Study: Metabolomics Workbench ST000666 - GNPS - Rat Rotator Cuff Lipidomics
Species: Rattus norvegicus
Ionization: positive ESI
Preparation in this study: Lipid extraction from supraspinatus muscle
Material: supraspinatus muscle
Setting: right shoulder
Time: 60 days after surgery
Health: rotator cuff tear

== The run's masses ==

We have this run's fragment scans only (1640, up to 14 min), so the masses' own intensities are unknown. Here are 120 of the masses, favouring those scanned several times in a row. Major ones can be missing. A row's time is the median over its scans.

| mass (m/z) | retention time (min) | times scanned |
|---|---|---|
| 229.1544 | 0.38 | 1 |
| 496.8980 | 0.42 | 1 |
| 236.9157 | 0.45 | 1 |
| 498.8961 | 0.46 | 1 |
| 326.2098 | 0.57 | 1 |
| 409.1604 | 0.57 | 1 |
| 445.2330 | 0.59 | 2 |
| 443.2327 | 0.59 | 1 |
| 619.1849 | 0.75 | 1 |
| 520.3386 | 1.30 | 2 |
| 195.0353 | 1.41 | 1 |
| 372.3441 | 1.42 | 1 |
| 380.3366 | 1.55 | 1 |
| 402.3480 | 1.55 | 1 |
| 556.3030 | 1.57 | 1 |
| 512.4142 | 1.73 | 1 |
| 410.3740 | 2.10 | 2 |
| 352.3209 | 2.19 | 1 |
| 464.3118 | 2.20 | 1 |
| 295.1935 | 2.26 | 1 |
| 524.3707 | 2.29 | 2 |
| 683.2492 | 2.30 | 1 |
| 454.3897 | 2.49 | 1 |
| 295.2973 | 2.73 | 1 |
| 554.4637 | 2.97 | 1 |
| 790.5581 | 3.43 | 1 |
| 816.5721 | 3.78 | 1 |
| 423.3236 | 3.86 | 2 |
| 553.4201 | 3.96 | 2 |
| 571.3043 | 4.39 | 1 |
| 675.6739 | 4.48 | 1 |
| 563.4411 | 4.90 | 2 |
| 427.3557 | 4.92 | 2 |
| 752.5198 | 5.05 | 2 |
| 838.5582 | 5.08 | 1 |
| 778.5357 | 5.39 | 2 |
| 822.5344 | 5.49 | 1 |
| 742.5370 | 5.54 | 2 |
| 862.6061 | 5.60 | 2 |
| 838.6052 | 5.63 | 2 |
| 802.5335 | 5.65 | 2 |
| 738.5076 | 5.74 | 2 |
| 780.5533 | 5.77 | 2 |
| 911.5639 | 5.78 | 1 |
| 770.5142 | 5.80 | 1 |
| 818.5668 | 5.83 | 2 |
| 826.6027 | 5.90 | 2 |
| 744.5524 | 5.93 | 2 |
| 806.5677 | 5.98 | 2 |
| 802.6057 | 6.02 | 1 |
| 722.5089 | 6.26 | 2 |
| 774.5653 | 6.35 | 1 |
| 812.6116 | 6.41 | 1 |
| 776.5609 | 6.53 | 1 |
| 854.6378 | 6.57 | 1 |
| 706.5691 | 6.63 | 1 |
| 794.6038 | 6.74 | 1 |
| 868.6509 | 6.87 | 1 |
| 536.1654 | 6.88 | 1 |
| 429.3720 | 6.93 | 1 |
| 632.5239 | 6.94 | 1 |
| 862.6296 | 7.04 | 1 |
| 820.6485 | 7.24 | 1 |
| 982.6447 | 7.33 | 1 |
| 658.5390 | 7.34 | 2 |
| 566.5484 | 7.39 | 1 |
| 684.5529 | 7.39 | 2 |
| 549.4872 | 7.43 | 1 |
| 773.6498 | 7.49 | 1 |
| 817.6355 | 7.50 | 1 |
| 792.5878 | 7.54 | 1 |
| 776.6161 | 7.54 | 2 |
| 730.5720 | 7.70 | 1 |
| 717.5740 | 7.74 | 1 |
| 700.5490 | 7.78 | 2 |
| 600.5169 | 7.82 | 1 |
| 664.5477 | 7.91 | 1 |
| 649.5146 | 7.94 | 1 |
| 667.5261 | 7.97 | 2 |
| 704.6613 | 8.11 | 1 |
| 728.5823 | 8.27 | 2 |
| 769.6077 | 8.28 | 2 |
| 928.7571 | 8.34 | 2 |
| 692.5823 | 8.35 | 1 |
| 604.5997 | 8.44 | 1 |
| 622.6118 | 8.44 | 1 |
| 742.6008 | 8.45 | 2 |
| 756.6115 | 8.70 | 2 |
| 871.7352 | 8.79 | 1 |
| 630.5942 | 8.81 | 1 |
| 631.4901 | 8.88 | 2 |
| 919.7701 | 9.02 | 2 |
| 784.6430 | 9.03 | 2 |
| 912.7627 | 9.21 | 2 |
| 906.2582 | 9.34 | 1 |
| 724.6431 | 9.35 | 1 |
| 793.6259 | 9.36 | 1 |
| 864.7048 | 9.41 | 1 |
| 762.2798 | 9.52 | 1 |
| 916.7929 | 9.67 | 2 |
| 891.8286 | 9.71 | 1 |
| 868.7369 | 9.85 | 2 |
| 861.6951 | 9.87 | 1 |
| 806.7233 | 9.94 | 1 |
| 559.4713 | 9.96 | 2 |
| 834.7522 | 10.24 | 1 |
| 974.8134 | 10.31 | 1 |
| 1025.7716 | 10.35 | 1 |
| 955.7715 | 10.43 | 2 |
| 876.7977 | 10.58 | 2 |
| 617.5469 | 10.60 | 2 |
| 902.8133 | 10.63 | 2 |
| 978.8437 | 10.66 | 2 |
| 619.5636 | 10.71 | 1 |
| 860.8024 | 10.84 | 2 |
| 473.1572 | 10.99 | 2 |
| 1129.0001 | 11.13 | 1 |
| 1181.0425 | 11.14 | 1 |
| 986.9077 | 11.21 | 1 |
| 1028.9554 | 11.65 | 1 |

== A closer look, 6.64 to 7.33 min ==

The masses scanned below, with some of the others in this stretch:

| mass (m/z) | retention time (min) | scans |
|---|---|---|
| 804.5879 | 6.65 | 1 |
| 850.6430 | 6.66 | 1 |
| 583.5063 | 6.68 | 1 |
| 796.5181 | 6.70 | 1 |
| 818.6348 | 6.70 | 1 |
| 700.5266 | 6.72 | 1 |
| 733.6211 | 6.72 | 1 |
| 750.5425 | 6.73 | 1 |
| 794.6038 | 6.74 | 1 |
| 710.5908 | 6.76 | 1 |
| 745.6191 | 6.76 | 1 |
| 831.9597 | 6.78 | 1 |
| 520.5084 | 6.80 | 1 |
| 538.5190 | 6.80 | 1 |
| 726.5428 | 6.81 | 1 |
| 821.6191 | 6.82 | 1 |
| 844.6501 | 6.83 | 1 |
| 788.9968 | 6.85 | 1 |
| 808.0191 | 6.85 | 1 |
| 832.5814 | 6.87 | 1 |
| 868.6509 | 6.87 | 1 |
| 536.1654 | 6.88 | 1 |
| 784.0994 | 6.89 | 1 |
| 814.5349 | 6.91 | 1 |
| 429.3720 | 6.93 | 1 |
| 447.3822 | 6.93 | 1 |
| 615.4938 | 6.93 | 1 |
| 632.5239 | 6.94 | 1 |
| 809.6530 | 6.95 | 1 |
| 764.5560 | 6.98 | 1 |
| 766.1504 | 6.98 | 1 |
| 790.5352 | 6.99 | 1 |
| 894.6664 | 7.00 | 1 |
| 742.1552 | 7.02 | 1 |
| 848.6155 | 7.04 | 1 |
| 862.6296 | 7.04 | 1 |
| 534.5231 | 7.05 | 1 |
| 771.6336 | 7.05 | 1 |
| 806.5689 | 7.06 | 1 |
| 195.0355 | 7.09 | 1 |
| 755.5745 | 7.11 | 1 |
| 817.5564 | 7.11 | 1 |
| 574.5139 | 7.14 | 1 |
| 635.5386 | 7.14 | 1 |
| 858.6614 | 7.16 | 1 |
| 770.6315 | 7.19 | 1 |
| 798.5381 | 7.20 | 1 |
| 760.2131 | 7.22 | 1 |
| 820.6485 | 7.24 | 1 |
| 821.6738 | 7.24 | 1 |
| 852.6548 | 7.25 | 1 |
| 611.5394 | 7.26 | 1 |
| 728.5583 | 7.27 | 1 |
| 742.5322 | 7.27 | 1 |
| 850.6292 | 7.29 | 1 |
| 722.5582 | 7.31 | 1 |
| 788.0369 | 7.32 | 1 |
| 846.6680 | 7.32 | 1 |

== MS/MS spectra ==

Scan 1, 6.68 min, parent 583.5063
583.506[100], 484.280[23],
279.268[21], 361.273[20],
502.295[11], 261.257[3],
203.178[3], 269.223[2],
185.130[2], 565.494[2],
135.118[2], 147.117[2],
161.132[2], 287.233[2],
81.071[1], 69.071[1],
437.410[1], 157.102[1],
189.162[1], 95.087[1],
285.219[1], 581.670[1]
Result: Low-mass fragments fit 157.102 C12H13+, 147.117 C11H15+, 135.118 C10H15+.

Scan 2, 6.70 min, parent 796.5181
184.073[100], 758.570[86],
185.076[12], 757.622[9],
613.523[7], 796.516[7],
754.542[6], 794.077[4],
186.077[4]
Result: Tentative composition C45H76NNaO7P+. Another ion of the same compound would help confirm this. Confidence 0.80.

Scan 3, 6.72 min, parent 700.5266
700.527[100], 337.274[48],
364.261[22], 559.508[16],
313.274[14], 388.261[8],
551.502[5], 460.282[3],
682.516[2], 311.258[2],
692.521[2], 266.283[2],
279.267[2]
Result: Composition C39H75NO7P+; not identified further. Confidence 1.00. Class: Glycerophospholipids.
Assigned peaks: 700.527 = precursor | 682.516 = C39H73NO6P+ loss of H2O | 559.508 = C37H67O3+ | 551.502 = C35H67O4+ | 460.282 = C23H43NO6P+ | 388.261 = C20H39NO4P+ | 364.261 = C18H39NO4P+ | 337.274 = C21H37O3+ | 313.274 = C19H37O3+ | 311.258 = C19H35O3+

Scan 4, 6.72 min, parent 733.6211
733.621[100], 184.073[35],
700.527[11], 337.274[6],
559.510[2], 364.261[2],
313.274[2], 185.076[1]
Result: sphingomyelin; SM 36:0;O2; C41H85N2O6P; [M+H]+.
Assigned peaks: 733.621 = precursor | 364.261 = C18H39NO4P+ | 337.274 = C21H37O3+ | 313.274 = C19H37O3+ | 184.073 = C5H15NO4P+

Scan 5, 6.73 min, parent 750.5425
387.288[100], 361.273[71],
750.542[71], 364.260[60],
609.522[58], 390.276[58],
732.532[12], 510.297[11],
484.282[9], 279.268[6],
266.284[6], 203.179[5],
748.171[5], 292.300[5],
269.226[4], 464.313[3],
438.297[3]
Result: Likely formula C43H76NO7P ([M+H]+, ion C43H77NO7P+). Confidence 0.96. Class: Glycerophospholipids.
Assigned peaks: 750.542 = precursor | 732.532 = C43H75NO6P+ loss of H2O | 510.297 = C27H45NO6P+ | 484.282 = C25H43NO6P+ | 390.276 = C20H41NO4P+ | 387.288 = C25H39O3+ | 364.260 = C18H39NO4P+ | 361.273 = C23H37O3+ | 292.300 = C20H38N+ | 279.268 = C19H35O+ | 269.226 = C20H29+ | 266.284 = C18H36N+ | 203.179 = C15H23+

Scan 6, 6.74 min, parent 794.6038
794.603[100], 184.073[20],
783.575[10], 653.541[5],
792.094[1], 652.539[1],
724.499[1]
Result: Lipid: PC O-38:5 (C46H84NO7P, [M+H]+). Only the total of carbons and double bonds is known.
Assigned peaks: 794.603 = precursor | 184.073 = C5H15NO4P+

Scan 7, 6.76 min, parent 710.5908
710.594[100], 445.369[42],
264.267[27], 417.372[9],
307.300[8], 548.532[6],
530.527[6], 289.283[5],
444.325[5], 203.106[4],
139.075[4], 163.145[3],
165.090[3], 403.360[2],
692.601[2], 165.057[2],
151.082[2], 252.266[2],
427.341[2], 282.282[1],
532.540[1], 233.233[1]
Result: Tentative composition C42H80NO7+. A better scan would help confirm this.

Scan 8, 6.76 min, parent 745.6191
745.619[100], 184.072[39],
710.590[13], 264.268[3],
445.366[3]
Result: Fragments are those of a sphingomyelin. Mass fits SM 37:1;O2, C42H85N2O6P, as [M+H]+.
Assigned peaks: 745.619 = precursor | 264.268 = C18H34N+

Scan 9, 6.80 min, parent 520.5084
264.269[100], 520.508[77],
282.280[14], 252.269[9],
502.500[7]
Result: Composition C34H66NO2+; not identified further. Confidence 1.00. Class: Sphingolipids.
Assigned peaks: 520.508 = precursor | 502.500 = C34H64NO+ loss of H2O | 282.280 = C18H36NO+ | 264.269 = C18H34N+ | 252.269 = C17H34N+

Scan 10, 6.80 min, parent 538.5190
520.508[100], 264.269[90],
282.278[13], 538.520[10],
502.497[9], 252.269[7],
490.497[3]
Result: ceramide; Cer 18:1;O2/16:0; C34H67NO3; [M+H]+.
Assigned peaks: 538.520 = precursor | 520.508 = C34H66NO2+ loss of H2O | 502.497 = C34H64NO+ loss of 2 H2O | 282.278 = C18H36NO+ | 264.269 = C18H34N+ | 252.269 = C17H34N+

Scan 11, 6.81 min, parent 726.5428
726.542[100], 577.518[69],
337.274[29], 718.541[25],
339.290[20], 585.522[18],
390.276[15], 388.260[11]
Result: Likely formula C41H76NO7P ([M+H]+, ion C41H77NO7P+). Confidence 0.97. Class: Glycerophospholipids.
Assigned peaks: 726.542 = precursor | 585.522 = C39H69O3+ | 577.518 = C37H69O4+ | 390.276 = C20H41NO4P+ | 388.260 = C20H39NO4P+ | 339.290 = C21H39O3+ | 337.274 = C21H37O3+

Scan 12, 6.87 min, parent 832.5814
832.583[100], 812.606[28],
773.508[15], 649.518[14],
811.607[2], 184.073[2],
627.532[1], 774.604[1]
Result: Tentative composition C48H83NO8P+. Confidence 0.80. Class: Glycerophospholipids.
Assigned peaks: 832.583 = precursor | 773.508 = C45H74O8P+ loss of C3H9N | 627.532 = C41H71O4+ | 184.073 = C5H15NO4P+

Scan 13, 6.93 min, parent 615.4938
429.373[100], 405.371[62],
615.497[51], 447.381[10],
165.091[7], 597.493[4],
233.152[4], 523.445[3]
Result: Tentative composition C39H67O5+. Another ion of the same compound would help confirm this. Confidence 0.55.
Assigned peaks: 615.497 = precursor | 447.381 = C29H51O3+ | 429.373 = C29H49O2+ | 405.371 = C27H49O2+ | 165.091 = C10H13O2+

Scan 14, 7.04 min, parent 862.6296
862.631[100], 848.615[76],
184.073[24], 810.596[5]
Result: Probably PC 42:6, C50H88NO8P, as [M+H]+. Confidence 0.78.
Assigned peaks: 862.631 = precursor | 848.615 = C49H87NO8P+ loss of CH2 | 184.073 = C5H15NO4P+

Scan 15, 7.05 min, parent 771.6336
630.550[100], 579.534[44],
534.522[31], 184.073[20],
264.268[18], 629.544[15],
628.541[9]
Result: Tentatively the lipid SM 39:2;O2 (C44H87N2O6P, [M+H]+). Confidence 0.61.
Assigned peaks: 628.541 = C37H75NO4P+ | 534.522 = C35H68NO2+ | 264.268 = C18H34N+ | 184.073 = C5H15NO4P+

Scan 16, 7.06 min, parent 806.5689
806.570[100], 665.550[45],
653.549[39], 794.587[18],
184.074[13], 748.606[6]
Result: Tentative composition C46H81NO8P+.

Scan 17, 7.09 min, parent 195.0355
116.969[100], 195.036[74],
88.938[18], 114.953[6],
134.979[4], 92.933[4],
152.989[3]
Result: Reads as inorganic or metal-containing ion. Confidence 0.80.

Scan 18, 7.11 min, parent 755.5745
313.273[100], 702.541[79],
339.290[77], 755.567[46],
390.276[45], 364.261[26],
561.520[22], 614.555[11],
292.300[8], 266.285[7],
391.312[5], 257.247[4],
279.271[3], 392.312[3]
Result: Precursor loses C2H8NO4P to 614.555. Candidate ion formulas, none certain: C42H79N2O9+ 0.17.

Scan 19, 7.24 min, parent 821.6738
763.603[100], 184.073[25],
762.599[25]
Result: Tentative composition C45H94N2O8P+.

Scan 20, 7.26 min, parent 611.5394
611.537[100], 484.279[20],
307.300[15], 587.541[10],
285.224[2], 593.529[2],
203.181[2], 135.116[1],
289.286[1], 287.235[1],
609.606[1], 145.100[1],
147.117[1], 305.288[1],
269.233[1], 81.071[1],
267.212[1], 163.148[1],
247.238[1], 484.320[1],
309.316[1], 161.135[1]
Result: Reads as inorganic or metal-containing ion. A better scan would help confirm this. Confidence 0.53.

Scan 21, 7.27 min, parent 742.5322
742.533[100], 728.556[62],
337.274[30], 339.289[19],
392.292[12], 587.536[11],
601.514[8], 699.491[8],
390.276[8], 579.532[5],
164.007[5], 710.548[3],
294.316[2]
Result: Tentative composition C39H78NNaO8P+. Confidence 0.73. Class: Glycerophospholipids. A better scan would help confirm this.
Assigned peaks: 742.533 = precursor | 699.491 = C37H73NaO8P+ loss of C2H5N | 601.514 = C37H70NaO4+ | 587.536 = C37H72NaO3+ | 579.532 = C35H72NaO4+

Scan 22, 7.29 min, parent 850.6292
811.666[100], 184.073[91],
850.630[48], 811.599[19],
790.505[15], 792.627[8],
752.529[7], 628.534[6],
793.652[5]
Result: Tentative composition C49H89NO8P+.

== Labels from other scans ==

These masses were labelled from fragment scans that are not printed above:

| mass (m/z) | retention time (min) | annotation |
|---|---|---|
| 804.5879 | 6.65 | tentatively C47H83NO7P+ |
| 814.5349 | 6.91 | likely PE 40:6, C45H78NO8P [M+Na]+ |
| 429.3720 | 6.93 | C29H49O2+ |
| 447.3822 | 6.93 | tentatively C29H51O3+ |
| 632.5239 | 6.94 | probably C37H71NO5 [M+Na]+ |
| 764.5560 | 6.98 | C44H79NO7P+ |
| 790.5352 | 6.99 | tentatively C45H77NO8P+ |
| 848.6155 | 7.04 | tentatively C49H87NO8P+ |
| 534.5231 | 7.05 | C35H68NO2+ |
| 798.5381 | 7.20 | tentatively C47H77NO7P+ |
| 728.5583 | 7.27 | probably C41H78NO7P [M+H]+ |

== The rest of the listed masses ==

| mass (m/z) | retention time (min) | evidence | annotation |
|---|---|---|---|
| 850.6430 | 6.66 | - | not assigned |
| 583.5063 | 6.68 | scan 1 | not assigned |
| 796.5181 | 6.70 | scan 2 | tentatively C45H76NNaO7P+ |
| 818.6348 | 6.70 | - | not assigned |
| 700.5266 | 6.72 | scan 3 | C39H75NO7P+ |
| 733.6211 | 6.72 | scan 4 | SM 36:0;O2, C41H85N2O6P [M+H]+ |
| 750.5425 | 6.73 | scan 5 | probably C43H76NO7P [M+H]+ |
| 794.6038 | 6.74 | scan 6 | PC O-38:5, C46H84NO7P [M+H]+ |
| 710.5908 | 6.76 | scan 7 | tentatively C42H80NO7+ |
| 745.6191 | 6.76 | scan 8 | SM 37:1;O2, C42H85N2O6P [M+H]+ |
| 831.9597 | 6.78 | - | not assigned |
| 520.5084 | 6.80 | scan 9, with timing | probably [M+H-H2O]+ of the molecule that gives 538.5190 (Cer 18:1;O2/16:0) |
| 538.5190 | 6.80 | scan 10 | Cer 18:1;O2/16:0, C34H67NO3 [M+H]+ |
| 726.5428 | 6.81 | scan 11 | probably C41H76NO7P [M+H]+ |
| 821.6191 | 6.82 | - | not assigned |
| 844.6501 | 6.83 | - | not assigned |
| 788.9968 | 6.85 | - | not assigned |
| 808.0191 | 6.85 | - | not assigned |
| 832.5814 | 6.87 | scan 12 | tentatively C48H83NO8P+ |
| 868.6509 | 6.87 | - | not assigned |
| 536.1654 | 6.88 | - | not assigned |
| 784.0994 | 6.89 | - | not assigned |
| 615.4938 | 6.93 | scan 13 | tentatively C39H67O5+ |
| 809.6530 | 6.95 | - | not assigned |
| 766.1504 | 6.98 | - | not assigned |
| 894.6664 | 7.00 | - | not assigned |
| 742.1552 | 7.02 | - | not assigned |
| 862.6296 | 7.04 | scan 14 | likely PC 42:6, C50H88NO8P [M+H]+ |
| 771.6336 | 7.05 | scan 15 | tentatively SM 39:2;O2, C44H87N2O6P [M+H]+ |
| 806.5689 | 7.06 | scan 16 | tentatively C46H81NO8P+ |
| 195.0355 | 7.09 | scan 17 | probably an inorganic or metal-containing ion |
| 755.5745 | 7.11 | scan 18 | not assigned |
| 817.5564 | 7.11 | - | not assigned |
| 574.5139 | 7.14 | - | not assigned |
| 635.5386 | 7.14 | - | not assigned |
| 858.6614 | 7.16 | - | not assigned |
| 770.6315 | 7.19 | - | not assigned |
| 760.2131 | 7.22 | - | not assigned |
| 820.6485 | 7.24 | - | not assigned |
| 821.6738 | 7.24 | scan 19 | tentatively C45H94N2O8P+ |
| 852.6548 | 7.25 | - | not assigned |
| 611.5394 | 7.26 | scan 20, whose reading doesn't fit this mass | not assigned |
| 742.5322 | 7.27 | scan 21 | tentatively C39H78NNaO8P+ |
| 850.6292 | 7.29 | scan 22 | tentatively C49H89NO8P+ |
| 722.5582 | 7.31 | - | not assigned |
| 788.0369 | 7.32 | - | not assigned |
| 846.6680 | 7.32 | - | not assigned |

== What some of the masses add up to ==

- At 6.80 min, 2 masses probably come from one molecule, Cer 18:1;O2/16:0 (C34H67NO3): 538.5190 [M+H]+ and 520.5084 [M+H-H2O]+.